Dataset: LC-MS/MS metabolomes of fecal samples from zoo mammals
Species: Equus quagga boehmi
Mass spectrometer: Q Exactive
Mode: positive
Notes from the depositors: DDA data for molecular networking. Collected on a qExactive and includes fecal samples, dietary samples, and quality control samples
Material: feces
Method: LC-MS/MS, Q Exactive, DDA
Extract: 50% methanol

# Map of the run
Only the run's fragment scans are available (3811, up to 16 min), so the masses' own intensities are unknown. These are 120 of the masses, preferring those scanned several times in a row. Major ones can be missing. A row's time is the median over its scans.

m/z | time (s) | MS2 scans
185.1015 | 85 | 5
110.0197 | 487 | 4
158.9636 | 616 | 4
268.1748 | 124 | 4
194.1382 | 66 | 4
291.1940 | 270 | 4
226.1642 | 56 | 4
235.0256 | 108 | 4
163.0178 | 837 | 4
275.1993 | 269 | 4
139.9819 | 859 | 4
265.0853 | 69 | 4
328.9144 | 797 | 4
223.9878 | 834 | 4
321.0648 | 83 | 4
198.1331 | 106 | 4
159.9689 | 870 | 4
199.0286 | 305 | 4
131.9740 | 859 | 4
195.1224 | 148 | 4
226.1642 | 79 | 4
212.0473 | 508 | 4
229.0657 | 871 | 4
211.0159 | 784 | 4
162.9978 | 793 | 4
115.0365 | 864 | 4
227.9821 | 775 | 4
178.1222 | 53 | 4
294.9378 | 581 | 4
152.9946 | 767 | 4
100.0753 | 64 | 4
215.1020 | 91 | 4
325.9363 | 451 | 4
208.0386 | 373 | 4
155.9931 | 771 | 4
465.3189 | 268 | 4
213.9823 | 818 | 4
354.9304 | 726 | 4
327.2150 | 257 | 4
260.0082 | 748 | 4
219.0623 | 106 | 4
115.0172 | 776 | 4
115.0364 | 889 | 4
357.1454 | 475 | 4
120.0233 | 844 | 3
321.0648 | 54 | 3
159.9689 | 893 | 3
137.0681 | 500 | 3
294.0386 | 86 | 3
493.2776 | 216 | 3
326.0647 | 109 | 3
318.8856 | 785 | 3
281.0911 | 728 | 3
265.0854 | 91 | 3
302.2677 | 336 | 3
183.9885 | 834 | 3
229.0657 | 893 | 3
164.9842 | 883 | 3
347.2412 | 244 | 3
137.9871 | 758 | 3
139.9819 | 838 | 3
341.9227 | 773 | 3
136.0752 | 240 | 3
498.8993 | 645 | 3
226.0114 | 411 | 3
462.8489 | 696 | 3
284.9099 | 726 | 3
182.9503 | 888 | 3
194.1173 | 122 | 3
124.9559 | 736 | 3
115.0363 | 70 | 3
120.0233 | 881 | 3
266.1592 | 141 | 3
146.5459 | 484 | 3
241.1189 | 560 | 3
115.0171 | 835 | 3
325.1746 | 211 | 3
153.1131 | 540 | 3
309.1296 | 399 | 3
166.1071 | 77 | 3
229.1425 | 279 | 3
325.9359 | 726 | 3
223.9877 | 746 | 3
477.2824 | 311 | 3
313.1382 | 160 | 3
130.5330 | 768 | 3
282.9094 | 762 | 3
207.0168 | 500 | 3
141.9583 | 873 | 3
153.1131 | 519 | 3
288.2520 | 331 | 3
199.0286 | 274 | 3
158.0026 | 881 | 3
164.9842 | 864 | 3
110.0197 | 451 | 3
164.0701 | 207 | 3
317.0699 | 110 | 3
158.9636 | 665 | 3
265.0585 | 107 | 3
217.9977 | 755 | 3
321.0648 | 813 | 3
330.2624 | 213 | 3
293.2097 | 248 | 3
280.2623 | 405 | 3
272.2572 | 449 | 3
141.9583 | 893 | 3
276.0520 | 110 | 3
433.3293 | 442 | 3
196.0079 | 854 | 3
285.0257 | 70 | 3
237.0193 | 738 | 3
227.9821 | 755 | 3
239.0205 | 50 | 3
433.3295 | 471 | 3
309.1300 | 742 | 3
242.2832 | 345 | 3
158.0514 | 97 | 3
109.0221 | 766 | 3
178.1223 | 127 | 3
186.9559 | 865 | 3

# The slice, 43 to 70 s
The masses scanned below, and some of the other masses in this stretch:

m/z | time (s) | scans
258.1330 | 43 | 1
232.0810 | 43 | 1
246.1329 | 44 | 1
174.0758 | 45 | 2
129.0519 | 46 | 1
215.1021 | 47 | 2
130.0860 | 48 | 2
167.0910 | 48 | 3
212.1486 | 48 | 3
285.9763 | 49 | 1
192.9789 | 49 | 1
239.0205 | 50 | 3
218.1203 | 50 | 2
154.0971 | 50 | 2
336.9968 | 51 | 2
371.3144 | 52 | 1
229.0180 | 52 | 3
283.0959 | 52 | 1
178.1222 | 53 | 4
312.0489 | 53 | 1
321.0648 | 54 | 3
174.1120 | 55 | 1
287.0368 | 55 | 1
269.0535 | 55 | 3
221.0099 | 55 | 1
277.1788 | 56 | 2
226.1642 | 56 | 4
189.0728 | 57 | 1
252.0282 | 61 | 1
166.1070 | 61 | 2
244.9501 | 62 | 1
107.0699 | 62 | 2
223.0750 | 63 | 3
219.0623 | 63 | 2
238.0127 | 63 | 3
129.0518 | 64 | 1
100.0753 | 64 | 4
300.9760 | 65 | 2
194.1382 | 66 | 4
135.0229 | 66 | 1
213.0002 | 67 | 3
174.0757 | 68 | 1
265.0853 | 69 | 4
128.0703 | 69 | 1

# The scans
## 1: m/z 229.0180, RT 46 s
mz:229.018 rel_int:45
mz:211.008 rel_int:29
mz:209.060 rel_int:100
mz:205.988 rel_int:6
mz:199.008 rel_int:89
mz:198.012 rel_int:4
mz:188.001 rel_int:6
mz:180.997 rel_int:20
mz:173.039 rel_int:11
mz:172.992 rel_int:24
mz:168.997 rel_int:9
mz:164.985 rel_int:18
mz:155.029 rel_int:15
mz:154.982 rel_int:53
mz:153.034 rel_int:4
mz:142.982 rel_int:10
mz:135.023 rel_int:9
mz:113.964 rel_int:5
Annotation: Losses from the precursor: H2O to 211.008, CH2O to 199.008.

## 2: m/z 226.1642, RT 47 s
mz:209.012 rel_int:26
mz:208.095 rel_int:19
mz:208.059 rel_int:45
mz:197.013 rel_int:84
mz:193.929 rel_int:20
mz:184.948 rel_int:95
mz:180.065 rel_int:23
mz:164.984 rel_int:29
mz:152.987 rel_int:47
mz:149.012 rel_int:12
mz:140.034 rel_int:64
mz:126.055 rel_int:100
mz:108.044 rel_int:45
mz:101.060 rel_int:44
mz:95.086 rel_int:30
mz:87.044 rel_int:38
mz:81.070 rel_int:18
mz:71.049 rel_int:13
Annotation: Fragments with one fitting formula: 95.086 C7H11+, 81.070 C6H9+.

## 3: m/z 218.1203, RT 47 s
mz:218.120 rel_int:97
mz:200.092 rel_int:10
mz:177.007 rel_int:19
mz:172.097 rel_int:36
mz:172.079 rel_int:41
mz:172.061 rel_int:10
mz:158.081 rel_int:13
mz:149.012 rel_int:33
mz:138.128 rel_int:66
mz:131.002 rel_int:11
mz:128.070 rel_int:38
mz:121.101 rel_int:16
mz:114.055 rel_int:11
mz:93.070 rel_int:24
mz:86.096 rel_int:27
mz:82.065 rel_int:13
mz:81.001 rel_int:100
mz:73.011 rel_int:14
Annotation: Likely formula C10H19NO2S ([M+H]+, ion C10H20NO2S+). Likely class: Sulfonyls.
Peak assignments: 218.120 = precursor; 172.079 = C8H14NOS+ (C2H6O lost); 138.128 = C9H16N+ (CH4O2S lost); 128.070 = C6H10NO2+ (C4H10S lost); 121.101 = C9H13+; 114.055 = C5H8NO2+; 93.070 = C7H9+; 86.096 = C5H12N+; 82.065 = C5H8N+; 81.001 = CH5O2S+; 73.011 = C3H5S+
Ranked candidates for C10H19NO2S [M+H]+: 46% 9-methylsulfonylnonanenitrile, CS(=O)(=O)CCCCCCCCC#N; 54% not listed

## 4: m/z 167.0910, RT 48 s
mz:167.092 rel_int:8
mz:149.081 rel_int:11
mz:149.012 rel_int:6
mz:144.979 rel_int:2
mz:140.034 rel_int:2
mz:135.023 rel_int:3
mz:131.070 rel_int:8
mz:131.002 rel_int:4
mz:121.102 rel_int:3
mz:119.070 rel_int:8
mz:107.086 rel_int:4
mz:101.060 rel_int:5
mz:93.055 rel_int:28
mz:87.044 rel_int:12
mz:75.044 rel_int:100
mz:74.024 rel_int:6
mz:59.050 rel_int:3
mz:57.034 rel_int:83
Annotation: [M+H]+ of C6H14O5, probably Diglycerol, OCC(O)COCC(O)CO. Likely class: Glycerolipids.
Peak assignments: 167.092 = precursor; 149.081 = C6H13O4+ (H2O lost); 131.070 = C6H11O3+ (2 H2O lost); 119.070 = C5H11O3+ (CH4O2 lost); 101.060 = C5H9O2+; 93.055 = C3H9O3+ (C3H6O2 lost); 87.044 = C4H7O2+; 75.044 = C3H7O2+ (C3H8O3 lost); 57.034 = C3H5O+
Ranked candidates for C6H14O5 [M+H]+: 75% Diglycerol, OCC(O)COCC(O)CO; 25% not listed

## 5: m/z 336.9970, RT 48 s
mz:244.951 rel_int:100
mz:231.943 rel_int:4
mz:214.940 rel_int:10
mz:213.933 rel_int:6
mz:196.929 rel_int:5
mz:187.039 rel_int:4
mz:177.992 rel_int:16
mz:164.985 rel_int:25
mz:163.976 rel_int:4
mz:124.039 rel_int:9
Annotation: Likely inorganic or metal-containing ion.

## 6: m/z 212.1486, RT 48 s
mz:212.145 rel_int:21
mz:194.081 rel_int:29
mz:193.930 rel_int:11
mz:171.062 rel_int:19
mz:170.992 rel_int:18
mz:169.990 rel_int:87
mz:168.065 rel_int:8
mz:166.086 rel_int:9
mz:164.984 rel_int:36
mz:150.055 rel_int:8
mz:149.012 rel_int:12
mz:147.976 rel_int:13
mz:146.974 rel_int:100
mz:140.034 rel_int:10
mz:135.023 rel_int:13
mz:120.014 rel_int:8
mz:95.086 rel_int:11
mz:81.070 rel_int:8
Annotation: Ion formula probably C8H22NO5+. This ion alone may not settle the call. Some main peaks are unassigned, so the spectrum may be mixed.

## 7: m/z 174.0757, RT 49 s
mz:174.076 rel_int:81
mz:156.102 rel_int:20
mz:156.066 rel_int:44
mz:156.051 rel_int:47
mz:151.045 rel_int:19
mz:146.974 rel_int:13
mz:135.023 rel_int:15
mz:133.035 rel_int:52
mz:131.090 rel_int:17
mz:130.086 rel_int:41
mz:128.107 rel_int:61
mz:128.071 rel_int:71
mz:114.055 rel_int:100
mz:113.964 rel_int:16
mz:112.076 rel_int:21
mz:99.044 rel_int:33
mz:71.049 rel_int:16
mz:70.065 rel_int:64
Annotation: Likely formula C7H11NO4 ([M+H]+, ion C7H12NO4+).
Peak assignments: 174.076 = precursor; 156.066 = C7H10NO3+ (H2O lost); 130.086 = C6H12NO2+ (CO2 lost); 128.071 = C6H10NO2+ (CH2O2 lost); 114.055 = C5H8NO2+ (C2H4O2 lost); 112.076 = C6H10NO+ (CH2O3 lost); 99.044 = C5H7O2+ (C2H5NO2 lost); 71.049 = C4H7O+; 70.065 = C4H8N+

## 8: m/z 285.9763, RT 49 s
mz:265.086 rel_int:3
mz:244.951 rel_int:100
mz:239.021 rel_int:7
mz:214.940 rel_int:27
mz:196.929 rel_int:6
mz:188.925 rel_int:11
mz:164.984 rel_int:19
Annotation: Likely inorganic or metal-containing ion.

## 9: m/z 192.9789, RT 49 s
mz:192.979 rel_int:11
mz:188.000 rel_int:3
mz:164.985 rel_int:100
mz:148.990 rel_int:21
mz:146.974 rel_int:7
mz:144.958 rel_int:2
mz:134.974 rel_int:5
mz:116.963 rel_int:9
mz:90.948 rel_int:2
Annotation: Likely inorganic or metal-containing ion.

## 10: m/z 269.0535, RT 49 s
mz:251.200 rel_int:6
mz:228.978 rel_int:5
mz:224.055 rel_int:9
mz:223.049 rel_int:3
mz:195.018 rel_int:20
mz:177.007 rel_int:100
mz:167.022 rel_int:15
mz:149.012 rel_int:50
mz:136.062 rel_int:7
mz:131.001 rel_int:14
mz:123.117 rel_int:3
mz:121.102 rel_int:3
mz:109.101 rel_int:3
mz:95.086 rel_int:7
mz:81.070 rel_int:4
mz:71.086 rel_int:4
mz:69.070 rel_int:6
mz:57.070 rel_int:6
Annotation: Likely metal adduct ion.

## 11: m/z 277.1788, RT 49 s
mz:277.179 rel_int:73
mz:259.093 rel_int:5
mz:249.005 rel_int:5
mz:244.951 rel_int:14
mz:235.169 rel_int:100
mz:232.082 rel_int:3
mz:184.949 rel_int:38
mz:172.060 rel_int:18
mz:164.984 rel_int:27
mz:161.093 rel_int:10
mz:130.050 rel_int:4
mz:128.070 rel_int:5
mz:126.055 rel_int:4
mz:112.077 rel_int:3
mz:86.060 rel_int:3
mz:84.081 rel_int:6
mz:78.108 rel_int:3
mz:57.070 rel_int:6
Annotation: Ion formula probably C17H25O3+. This scan alone may not settle the call.

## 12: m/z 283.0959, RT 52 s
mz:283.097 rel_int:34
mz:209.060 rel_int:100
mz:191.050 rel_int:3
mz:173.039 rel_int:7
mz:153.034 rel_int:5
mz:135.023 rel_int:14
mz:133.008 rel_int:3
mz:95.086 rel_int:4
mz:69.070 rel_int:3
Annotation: Ranked ion formulas (unconfirmed): C17H15O4+, score 0.72.

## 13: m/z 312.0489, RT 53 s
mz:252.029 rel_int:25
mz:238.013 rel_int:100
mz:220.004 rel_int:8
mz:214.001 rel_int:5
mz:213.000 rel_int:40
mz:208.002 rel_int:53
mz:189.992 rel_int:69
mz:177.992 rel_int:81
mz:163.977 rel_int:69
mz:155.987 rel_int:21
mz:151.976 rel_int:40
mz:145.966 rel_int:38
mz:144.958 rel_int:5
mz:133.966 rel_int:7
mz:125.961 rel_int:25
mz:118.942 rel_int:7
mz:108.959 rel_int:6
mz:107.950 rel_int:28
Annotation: Likely iron adduct ion: FeC9H20O8+.

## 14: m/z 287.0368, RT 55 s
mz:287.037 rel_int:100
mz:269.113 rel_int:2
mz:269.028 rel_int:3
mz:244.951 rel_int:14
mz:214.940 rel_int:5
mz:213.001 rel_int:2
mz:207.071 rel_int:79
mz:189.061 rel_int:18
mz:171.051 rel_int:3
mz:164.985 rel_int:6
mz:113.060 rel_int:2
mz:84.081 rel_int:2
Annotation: Ion formula probably C10H16NaO4S2+. This ion alone may not settle the call. Some main peaks are unassigned, so the spectrum may be mixed.

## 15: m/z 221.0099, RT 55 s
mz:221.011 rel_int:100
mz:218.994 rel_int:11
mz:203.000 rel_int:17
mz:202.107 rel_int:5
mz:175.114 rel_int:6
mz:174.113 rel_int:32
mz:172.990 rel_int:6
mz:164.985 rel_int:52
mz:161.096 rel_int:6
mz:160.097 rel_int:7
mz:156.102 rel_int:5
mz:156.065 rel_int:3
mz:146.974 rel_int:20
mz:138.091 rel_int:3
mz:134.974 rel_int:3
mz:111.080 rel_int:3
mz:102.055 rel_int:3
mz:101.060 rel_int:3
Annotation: Losses from the precursor: H2O to 203.000.

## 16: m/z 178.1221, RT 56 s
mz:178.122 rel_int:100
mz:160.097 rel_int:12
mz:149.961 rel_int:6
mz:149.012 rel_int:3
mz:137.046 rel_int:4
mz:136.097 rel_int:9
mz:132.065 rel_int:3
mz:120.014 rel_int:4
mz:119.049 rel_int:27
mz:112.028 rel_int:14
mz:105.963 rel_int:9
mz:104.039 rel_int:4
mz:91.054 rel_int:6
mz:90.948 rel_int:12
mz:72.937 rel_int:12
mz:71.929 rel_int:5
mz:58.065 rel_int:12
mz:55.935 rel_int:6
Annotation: Likely formula C11H15NO ([M+H]+, ion C11H16NO+).

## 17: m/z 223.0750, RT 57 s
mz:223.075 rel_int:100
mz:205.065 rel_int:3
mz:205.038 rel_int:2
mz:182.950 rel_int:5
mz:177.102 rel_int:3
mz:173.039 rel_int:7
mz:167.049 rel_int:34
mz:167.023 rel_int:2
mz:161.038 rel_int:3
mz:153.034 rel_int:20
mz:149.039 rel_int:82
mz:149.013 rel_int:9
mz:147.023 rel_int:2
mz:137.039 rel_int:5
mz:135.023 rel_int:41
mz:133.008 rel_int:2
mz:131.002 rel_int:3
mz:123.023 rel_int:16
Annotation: Ion formula probably C10H16NaO2S+. This ion alone may not settle the call.
Peak assignments: 223.075 = precursor; 167.049 = C7H12NaOS+ (C3H4O lost); 153.034 = C6H10NaOS+ (C4H6O lost); 149.039 = C7H10NaS+ (C3H6O2 lost); 137.039 = C6H10NaS+ (C4H6O2 lost); 135.023 = C6H8NaS+ (C4H8O2 lost); 123.023 = C5H8NaS+

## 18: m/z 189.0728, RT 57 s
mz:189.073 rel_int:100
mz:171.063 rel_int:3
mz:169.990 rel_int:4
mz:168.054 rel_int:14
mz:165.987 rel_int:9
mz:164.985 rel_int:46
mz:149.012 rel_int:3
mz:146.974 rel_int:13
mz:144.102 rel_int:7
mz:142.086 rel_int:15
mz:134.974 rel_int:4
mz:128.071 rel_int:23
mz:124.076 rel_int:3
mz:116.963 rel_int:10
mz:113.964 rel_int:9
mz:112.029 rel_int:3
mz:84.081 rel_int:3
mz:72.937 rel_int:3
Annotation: Composition C6H14NaO5+; not identified further. This ion alone may not settle the call.

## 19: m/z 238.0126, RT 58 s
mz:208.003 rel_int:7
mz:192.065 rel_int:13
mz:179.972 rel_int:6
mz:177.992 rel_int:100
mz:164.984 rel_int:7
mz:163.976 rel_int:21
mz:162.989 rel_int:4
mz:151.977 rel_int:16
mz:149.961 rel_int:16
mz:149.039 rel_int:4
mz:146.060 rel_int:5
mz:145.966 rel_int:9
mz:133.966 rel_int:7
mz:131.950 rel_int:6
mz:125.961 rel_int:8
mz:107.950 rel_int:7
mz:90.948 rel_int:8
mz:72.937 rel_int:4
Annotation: Likely inorganic or metal-containing ion.

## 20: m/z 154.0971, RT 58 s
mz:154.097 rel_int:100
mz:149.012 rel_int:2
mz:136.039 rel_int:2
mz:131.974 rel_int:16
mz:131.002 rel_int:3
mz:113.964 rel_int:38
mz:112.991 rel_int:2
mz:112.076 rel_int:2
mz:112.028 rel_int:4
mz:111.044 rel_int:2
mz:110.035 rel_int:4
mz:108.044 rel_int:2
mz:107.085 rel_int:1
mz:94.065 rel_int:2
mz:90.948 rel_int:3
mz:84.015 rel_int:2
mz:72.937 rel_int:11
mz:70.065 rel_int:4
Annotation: Composition C7H12N3O+; not identified further. This scan alone may not settle the call.

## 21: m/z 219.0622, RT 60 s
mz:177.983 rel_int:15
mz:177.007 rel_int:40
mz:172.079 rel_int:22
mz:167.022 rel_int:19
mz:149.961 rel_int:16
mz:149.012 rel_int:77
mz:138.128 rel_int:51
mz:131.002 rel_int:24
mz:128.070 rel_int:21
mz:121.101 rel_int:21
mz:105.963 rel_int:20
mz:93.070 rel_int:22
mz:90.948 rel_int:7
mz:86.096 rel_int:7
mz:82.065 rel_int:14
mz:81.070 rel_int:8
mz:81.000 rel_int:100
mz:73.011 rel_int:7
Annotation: Fragments with one fitting formula: 128.070 C6H10NO2+, 93.070 C7H9+, 86.096 C5H12N+, 82.065 C5H8N+, 81.070 C6H9+.

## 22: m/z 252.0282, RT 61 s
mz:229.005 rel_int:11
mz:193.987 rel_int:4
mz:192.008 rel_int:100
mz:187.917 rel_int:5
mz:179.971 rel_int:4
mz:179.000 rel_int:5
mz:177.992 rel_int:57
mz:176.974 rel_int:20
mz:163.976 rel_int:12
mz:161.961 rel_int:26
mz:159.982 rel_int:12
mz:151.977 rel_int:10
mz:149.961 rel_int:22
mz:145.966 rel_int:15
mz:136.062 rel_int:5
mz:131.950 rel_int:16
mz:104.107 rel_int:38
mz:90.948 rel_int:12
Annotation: Likely iron adduct ion: FeC7H16O6+.

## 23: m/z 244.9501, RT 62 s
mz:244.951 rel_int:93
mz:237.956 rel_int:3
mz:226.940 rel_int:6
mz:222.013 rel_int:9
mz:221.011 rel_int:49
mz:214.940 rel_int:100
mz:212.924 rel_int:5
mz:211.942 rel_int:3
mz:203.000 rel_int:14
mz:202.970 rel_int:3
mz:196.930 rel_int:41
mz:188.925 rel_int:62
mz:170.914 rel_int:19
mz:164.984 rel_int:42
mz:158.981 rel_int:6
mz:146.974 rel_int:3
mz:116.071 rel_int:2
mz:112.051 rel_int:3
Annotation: Likely inorganic or metal-containing ion.

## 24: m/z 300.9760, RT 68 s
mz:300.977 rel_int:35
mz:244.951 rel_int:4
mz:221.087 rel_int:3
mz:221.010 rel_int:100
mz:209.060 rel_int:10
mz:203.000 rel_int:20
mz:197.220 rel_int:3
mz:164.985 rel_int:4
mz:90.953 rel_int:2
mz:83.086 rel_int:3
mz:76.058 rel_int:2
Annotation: Ranked ion formulas (unconfirmed): C11H7Cl2N2O4+, score 0.14. Losses from the precursor: HPO3 to 221.010, H3PO4 to 203.000.

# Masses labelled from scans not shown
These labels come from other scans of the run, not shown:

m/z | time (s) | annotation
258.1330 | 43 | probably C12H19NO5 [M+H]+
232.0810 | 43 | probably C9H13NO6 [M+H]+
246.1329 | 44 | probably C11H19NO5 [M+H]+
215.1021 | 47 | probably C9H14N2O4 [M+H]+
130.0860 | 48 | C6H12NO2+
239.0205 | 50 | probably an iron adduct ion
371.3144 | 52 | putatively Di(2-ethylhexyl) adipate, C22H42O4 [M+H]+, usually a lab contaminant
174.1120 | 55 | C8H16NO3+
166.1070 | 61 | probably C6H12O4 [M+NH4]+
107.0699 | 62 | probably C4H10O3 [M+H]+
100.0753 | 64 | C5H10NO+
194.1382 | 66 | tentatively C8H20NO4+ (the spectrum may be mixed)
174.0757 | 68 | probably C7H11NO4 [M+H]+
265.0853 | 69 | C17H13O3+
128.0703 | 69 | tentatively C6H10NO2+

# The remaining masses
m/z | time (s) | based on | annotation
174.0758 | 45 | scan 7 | probably C7H11NO4 [M+H]+
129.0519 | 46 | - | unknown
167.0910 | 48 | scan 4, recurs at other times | likely Diglycerol, C6H14O5 [M+H]+ (perhaps background, or a peak's tail)
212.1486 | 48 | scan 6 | tentatively C8H22NO5+ (the spectrum may be mixed)
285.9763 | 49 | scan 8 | probably an inorganic or metal-containing ion
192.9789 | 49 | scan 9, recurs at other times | probably an inorganic or metal-containing ion (perhaps background, or a peak's tail)
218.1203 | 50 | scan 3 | probably C10H19NO2S [M+H]+
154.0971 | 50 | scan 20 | probably C7H12N3O+
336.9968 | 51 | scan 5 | probably an inorganic or metal-containing ion
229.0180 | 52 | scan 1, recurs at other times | unknown (perhaps background, or a peak's tail)
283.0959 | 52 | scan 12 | unknown
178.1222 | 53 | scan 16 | probably C11H15NO [M+H]+
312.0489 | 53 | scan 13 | probably an iron adduct ion
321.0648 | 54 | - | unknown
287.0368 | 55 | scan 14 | tentatively C10H16NaO4S2+ (the spectrum may be mixed)
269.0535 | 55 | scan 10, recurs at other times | probably a metal adduct ion (perhaps background, or a peak's tail)
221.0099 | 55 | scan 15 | unknown
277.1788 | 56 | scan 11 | tentatively C17H25O3+
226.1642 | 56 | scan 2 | unknown
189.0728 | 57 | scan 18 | probably C6H14NaO5+
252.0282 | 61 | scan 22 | probably an iron adduct ion
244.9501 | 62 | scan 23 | probably an inorganic or metal-containing ion
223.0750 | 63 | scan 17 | tentatively C10H16NaO2S+
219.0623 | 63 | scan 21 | unknown
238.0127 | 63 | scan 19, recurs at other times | probably an inorganic or metal-containing ion (perhaps background, or a peak's tail)
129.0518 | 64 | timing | probably [M+Na]+ of the molecule that gives 107.0699 (C4H10O3)
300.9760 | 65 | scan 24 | unknown
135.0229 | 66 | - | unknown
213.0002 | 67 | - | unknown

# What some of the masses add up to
- At 62 s, 2 masses probably come from one molecule, C4H10O3: 107.0699 [M+H]+ and 129.0518 [M+Na]+.